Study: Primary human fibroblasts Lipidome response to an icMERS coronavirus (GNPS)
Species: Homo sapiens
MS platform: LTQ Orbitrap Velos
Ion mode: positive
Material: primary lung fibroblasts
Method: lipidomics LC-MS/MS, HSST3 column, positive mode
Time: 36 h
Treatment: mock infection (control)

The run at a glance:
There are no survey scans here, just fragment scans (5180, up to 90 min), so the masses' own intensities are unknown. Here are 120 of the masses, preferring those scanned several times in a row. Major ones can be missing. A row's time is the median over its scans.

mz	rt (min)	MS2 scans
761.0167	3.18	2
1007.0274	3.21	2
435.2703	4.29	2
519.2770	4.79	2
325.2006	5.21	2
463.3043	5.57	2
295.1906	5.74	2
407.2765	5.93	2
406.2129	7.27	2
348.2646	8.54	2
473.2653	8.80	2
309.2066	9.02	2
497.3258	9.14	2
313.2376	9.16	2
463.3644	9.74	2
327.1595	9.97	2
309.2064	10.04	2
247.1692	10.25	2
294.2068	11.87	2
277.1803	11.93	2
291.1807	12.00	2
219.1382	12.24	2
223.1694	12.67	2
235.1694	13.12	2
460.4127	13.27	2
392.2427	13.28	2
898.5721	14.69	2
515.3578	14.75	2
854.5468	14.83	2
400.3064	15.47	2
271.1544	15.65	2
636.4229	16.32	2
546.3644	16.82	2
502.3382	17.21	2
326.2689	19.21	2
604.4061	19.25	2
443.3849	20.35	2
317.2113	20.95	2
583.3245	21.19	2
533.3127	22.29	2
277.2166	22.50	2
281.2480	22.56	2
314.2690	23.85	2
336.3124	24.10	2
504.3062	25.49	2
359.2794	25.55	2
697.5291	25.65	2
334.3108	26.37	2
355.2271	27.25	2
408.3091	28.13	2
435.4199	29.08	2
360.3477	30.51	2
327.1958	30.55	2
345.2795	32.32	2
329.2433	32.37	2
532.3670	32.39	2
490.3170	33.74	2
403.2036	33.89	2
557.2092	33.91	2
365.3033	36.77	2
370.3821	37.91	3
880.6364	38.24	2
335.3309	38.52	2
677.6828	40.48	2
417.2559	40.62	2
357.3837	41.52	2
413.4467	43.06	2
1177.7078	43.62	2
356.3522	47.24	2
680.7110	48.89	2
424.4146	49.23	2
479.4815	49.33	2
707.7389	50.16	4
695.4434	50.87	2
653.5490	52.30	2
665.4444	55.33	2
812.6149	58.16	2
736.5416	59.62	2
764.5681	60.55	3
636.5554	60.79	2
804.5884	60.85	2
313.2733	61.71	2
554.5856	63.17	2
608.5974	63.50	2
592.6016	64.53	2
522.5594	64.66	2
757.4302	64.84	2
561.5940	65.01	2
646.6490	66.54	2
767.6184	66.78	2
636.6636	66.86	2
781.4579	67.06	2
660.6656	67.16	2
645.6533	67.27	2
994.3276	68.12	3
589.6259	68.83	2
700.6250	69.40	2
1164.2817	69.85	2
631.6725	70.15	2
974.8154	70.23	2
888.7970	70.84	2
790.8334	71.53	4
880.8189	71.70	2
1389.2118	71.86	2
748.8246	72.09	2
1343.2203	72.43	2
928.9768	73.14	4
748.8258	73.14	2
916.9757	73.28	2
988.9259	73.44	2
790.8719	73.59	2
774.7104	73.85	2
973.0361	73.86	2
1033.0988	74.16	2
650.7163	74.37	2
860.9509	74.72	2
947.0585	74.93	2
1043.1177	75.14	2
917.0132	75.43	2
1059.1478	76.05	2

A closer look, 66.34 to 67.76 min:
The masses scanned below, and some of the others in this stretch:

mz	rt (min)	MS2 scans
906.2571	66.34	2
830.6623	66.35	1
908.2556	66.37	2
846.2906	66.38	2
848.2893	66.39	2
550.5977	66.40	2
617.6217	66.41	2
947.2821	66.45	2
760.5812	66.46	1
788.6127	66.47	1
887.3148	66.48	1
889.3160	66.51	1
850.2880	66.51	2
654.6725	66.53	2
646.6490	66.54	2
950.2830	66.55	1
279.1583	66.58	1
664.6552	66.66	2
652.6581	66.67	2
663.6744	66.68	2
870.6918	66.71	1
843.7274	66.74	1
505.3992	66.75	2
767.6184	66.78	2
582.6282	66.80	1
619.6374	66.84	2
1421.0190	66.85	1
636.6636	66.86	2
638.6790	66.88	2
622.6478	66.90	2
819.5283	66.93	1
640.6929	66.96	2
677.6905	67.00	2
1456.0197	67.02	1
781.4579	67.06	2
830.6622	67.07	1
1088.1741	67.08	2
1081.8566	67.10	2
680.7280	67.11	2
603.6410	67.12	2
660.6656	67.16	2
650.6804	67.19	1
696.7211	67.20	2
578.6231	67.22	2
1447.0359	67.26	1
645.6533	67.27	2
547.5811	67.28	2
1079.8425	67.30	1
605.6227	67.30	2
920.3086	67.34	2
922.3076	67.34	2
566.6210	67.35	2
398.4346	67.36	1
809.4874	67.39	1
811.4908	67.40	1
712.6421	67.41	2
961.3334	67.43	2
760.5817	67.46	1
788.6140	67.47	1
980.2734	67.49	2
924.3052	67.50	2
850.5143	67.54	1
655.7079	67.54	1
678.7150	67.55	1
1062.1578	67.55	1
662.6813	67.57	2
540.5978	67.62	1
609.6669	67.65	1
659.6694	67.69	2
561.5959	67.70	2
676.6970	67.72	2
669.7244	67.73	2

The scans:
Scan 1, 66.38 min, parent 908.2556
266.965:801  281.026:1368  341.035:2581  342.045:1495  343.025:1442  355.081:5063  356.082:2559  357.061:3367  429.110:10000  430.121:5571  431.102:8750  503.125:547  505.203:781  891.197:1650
Reads as siloxane background ion. This scan alone may not settle the call. Estimated probability 0.93.

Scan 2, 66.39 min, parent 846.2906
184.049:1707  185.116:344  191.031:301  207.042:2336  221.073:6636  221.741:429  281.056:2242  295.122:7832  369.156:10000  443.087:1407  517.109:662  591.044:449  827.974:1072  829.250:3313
Reads as siloxane background ion. This scan alone may not settle the call. Estimated probability 0.93.

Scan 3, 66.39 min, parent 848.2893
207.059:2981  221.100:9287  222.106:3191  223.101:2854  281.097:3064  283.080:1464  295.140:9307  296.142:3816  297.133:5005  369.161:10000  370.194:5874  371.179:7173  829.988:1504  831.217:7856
Reads as siloxane background ion. This scan alone may not settle the call. Estimated probability 0.93.

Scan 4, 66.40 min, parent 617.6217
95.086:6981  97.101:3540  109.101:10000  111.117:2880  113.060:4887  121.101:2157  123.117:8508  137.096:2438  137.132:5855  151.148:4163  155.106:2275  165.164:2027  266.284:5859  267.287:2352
Candidate ion formulas, none certain: C42H81O2+ 0.55. Under C42H81O2+: assigned ions: 165.164 C12H21+, 155.106 C9H15O2+, 151.148 C11H19+, 137.132 C10H17+, 137.096 C9H13O+, 123.117 C9H15+, 121.101 C9H13+, 113.060 C6H9O2+, 111.117 C8H15+, 109.101 C8H13+, 97.101 C7H13+, 95.086 C7H11+. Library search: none.

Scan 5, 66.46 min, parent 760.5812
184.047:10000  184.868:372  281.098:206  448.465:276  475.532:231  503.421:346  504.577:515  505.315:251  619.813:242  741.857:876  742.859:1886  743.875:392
Best ion formula, uncertain: C42H83NO8P+. This scan alone may not settle the call. Some main peaks are unassigned, so the spectrum may be mixed.

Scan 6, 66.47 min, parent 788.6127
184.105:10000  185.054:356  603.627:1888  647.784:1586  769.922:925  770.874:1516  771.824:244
Best ion formula, uncertain: C44H87NO8P+. This scan alone may not settle the call. Some main peaks are unassigned, so the spectrum may be mixed.

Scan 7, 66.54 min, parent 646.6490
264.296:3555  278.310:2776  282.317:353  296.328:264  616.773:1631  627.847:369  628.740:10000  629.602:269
Composition C43H84NO2+; not identified further. This scan alone may not settle the call. Some main peaks are unassigned, so the spectrum may be mixed.

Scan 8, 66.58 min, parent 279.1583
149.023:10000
Likely formula C16H22O4 ([M+H]+, ion C16H23O4+). This scan alone may not settle the call. Estimated probability 0.92.
Peak formulas, by exact mass: m/z 149.023 C8H5O3+ loss of C8H18O

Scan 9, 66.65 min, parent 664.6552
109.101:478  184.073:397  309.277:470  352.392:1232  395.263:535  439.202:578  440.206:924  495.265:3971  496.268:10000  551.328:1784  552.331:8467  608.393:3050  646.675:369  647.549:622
Best ion formula, uncertain: C43H86NO3+. Some main peaks are unassigned, so the spectrum may be mixed.

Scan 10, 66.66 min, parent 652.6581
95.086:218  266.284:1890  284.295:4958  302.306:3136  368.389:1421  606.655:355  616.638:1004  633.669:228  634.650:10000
Likely formula C42H85NO3 ([M+H]+, ion C42H86NO3+). This scan alone may not settle the call. Estimated probability 0.76.
Peak formulas, by exact mass: m/z 266.284 C18H36N+; m/z 284.295 C18H38NO+; m/z 302.306 C18H40NO2+; m/z 368.389 C24H50NO+; m/z 616.638 C42H82NO+ loss of 2 H2O; m/z 634.650 C42H84NO2+ loss of H2O

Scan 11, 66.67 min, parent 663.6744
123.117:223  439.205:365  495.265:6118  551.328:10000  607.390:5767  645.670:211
Best ion formula, uncertain: C43H87N2O2+. This ion alone may not settle the call. Some main peaks are unassigned, so the spectrum may be mixed.

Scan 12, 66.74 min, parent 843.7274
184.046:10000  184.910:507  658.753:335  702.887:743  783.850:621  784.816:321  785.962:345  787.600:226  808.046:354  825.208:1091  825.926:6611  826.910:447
Best ion formula, uncertain: C49H100N2O6P+. This scan alone may not settle the call.

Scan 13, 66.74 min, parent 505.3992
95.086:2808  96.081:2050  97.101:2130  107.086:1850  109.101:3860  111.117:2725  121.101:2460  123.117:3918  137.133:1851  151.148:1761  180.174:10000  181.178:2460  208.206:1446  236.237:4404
Best ion formula, uncertain: C30H53N2O4+. This scan alone may not settle the call. Estimated probability 0.72.
Peak formulas, by exact mass: m/z 95.086 C7H11+; m/z 96.081 C6H10N+; m/z 97.101 C7H13+; m/z 107.086 C8H11+; m/z 109.101 C8H13+; m/z 111.117 C8H15+; m/z 121.101 C9H13+; m/z 123.117 C9H15+; m/z 137.133 C10H17+; m/z 151.148 C11H19+; m/z 180.174 C12H22N+; m/z 208.206 C14H26N+; m/z 236.237 C16H30N+

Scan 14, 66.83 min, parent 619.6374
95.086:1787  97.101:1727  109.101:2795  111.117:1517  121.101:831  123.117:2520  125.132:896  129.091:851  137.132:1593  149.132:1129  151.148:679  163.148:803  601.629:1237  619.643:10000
Likely formula C42H82O2 ([M+H]+, ion C42H83O2+). This scan alone may not settle the call. Estimated probability 0.74.
Peak formulas, by exact mass: m/z 95.086 C7H11+; m/z 97.101 C7H13+; m/z 109.101 C8H13+; m/z 111.117 C8H15+; m/z 121.101 C9H13+; m/z 123.117 C9H15+; m/z 125.132 C9H17+; m/z 129.091 C7H13O2+; m/z 137.132 C10H17+; m/z 149.132 C11H17+; m/z 151.148 C11H19+; m/z 163.148 C12H19+; m/z 601.629 C42H81O+ loss of H2O; m/z 619.643 C42H83O2+ precursor

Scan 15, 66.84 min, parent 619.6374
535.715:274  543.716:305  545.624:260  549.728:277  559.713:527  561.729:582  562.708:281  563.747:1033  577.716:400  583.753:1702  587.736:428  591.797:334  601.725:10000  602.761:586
Best ion formula, uncertain: C42H83O2+. This scan alone may not settle the call.

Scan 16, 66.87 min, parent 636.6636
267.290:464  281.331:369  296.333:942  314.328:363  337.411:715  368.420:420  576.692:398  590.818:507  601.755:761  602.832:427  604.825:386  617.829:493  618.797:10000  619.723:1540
Best ion formula, uncertain: C42H86NO2+.

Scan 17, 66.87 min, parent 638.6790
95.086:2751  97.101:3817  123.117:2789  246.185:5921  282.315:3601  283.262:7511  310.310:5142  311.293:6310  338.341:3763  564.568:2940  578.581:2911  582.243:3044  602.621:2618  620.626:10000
Best ion formula, uncertain: C42H88NO2+. This scan alone may not settle the call. Estimated probability 0.70.
Peak formulas, by exact mass: m/z 95.086 C7H11+; m/z 97.101 C7H13+; m/z 123.117 C9H15+; m/z 282.315 C19H40N+; m/z 283.262 C18H35O2+; m/z 310.310 C20H40NO+; m/z 311.293 C20H39O2+; m/z 338.341 C22H44NO+

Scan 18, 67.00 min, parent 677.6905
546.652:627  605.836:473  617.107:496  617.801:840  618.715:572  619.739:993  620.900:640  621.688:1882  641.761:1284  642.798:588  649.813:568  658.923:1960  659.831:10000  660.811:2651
Best ion formula, uncertain: C44H89N2O2+. This scan alone may not settle the call.

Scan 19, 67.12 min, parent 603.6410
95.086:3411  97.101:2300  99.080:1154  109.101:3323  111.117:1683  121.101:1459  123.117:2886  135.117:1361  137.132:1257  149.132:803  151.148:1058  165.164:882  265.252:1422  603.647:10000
Candidate ion formulas, none certain: C42H83O+ 0.59. Top candidate: [M+H]+ of C42H82O. Under C42H83O+: fragment formulas: 265.252 C18H33O+, 165.164 C12H21+, 151.148 C11H19+, 149.132 C11H17+, 137.132 C10H17+, 135.117 C10H15+, 123.117 C9H15+, 121.101 C9H13+, 111.117 C8H15+, 109.101 C8H13+, 99.080 C6H11O+, 97.101 C7H13+, 95.086 C7H11+. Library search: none.

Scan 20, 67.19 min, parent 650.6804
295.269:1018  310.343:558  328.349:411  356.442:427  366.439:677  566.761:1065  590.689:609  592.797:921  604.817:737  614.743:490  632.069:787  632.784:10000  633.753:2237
Best ion formula, uncertain: C43H88NO2+. This scan alone may not settle the call.

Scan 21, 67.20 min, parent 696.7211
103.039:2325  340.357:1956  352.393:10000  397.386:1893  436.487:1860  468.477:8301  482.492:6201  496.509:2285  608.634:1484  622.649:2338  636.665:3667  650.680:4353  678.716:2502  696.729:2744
Losses from the precursor: C2H6O to 650.680. Low-mass fragments fit 103.039 C4H7O3+. Candidate ion formulas, none certain: C45H94NO3+ 0.40. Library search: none.

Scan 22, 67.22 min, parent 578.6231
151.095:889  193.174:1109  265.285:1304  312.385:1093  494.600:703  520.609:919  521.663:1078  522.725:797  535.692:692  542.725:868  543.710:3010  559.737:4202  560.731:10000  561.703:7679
Best ion formula, uncertain: C39H80NO+. This scan alone may not settle the call.

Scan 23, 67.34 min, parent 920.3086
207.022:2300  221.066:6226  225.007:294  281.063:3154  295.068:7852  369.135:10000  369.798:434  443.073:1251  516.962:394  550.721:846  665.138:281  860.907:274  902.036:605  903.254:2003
Reads as siloxane background ion. This scan alone may not settle the call. Estimated probability 0.93.

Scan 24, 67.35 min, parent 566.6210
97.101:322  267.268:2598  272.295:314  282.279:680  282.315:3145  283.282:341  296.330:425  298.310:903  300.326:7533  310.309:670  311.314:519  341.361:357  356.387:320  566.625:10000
Candidate ion formulas, none certain: C38H80NO+ 0.71. Top candidate: [M+H]+ of C38H79NO. Under C38H80NO+: fragments: 356.387 C23H50NO+, 300.326 C19H42NO+, 298.310 C19H40NO+, 296.330 C20H42N+, 282.315 C19H40N+, 272.295 C17H38NO+, 267.268 C18H35O+, 97.101 C7H13+. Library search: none.

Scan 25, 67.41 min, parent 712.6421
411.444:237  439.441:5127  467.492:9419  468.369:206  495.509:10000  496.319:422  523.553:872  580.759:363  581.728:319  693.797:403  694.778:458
Composition C43H86NO6+; not identified further. This scan alone may not settle the call.

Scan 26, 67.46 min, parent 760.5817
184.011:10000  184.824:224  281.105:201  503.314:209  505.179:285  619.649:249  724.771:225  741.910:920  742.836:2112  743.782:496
Best ion formula, uncertain: C42H83NO8P+. This scan alone may not settle the call. Some main peaks are unassigned, so the spectrum may be mixed.

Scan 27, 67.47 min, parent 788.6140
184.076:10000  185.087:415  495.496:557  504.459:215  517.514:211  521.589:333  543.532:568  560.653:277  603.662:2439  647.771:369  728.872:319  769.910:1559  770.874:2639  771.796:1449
Likely the lipid PC 36:1 (C44H86NO8P, [M+H]+). Estimated probability 0.75.
Peak formulas, by exact mass: m/z 184.076 C12H10NO+; m/z 543.532 C34H71O4+

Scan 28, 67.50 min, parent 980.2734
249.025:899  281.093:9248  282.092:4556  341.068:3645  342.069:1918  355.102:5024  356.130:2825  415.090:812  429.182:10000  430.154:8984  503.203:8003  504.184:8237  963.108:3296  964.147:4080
Reads as siloxane background ion. This scan alone may not settle the call. Estimated probability 0.93.

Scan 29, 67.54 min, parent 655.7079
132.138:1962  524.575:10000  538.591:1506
Reads as inorganic or metal-containing ion. Estimated probability 0.80.

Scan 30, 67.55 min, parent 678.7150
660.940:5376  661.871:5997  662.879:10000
Reads as inorganic or metal-containing ion. This scan alone may not settle the call. Estimated probability 0.61.

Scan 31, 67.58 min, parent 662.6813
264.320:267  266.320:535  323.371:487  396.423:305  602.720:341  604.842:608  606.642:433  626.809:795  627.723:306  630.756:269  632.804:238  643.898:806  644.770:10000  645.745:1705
Composition C44H88NO2+; not identified further. This scan alone may not settle the call.

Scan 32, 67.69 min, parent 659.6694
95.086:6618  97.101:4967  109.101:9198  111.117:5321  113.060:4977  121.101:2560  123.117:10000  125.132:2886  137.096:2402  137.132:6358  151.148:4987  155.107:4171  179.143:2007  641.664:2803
Candidate ion formulas, none certain: C45H87O2+ 0.75. Under C45H87O2+: assigned ions: 179.143 C12H19O+, 155.107 C9H15O2+, 151.148 C11H19+, 137.132 C10H17+, 137.096 C9H13O+, 125.132 C9H17+, 123.117 C9H15+, 121.101 C9H13+, 113.060 C6H9O2+, 111.117 C8H15+, 109.101 C8H13+, 97.101 C7H13+, 95.086 C7H11+. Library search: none.

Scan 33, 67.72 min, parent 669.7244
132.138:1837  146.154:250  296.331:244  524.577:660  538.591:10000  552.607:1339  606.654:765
Reads as inorganic or metal-containing ion. This scan alone may not settle the call. Estimated probability 0.78.

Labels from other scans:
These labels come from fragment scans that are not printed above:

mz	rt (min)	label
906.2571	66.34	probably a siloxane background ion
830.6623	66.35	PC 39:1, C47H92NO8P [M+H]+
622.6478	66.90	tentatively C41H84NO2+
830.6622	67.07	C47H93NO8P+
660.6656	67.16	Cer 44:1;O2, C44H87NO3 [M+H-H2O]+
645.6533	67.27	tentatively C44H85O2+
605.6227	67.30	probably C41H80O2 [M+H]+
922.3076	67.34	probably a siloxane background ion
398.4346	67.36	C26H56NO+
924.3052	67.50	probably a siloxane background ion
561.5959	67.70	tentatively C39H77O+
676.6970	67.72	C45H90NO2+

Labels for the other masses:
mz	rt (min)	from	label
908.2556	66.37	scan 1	probably a siloxane background ion
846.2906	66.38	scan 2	probably a siloxane background ion
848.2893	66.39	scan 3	probably a siloxane background ion
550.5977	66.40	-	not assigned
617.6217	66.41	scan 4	not assigned
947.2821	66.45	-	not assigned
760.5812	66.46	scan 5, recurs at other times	tentatively C42H83NO8P+ (the spectrum may be mixed) (perhaps background, or a peak's tail)
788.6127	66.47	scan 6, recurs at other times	tentatively C44H87NO8P+ (the spectrum may be mixed) (perhaps background, or a peak's tail)
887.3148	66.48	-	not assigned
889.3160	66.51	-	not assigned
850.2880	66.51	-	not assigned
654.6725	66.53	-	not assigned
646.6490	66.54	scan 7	probably C43H84NO2+ (the spectrum may be mixed)
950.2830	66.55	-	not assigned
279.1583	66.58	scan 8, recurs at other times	probably C16H22O4 [M+H]+ (perhaps background, or a peak's tail)
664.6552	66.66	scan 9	tentatively C43H86NO3+ (the spectrum may be mixed)
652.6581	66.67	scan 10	probably C42H85NO3 [M+H]+
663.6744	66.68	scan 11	tentatively C43H87N2O2+ (the spectrum may be mixed)
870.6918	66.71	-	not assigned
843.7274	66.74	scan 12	tentatively C49H100N2O6P+
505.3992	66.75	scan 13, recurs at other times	tentatively C30H53N2O4+ (perhaps background, or a peak's tail)
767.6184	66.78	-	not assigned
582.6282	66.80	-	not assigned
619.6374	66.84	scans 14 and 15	probably C42H82O2 [M+H]+
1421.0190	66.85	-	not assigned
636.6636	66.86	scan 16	tentatively C42H86NO2+
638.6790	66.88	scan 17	tentatively C42H88NO2+
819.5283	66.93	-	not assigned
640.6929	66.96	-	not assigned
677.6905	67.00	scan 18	tentatively C44H89N2O2+
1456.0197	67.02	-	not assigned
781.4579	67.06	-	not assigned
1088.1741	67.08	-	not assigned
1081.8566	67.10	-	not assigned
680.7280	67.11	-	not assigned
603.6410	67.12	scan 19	not assigned
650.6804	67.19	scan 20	tentatively C43H88NO2+
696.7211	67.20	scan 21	not assigned
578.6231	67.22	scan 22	tentatively C39H80NO+
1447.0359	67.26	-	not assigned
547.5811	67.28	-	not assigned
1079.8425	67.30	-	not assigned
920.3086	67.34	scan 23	probably a siloxane background ion
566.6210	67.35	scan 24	not assigned
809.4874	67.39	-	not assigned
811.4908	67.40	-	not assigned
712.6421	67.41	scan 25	probably C43H86NO6+
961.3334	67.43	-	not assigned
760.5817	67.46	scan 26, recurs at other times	tentatively C42H83NO8P+ (the spectrum may be mixed) (perhaps background, or a peak's tail)
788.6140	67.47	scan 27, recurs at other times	likely PC 36:1, C44H86NO8P [M+H]+ (perhaps background, or a peak's tail)
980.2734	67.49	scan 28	probably a siloxane background ion
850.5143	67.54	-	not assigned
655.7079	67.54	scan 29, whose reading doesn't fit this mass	not assigned
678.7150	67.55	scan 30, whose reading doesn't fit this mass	not assigned
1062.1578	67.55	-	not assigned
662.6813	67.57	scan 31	probably C44H88NO2+
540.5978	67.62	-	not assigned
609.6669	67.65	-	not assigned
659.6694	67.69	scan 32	not assigned
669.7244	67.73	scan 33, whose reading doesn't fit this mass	not assigned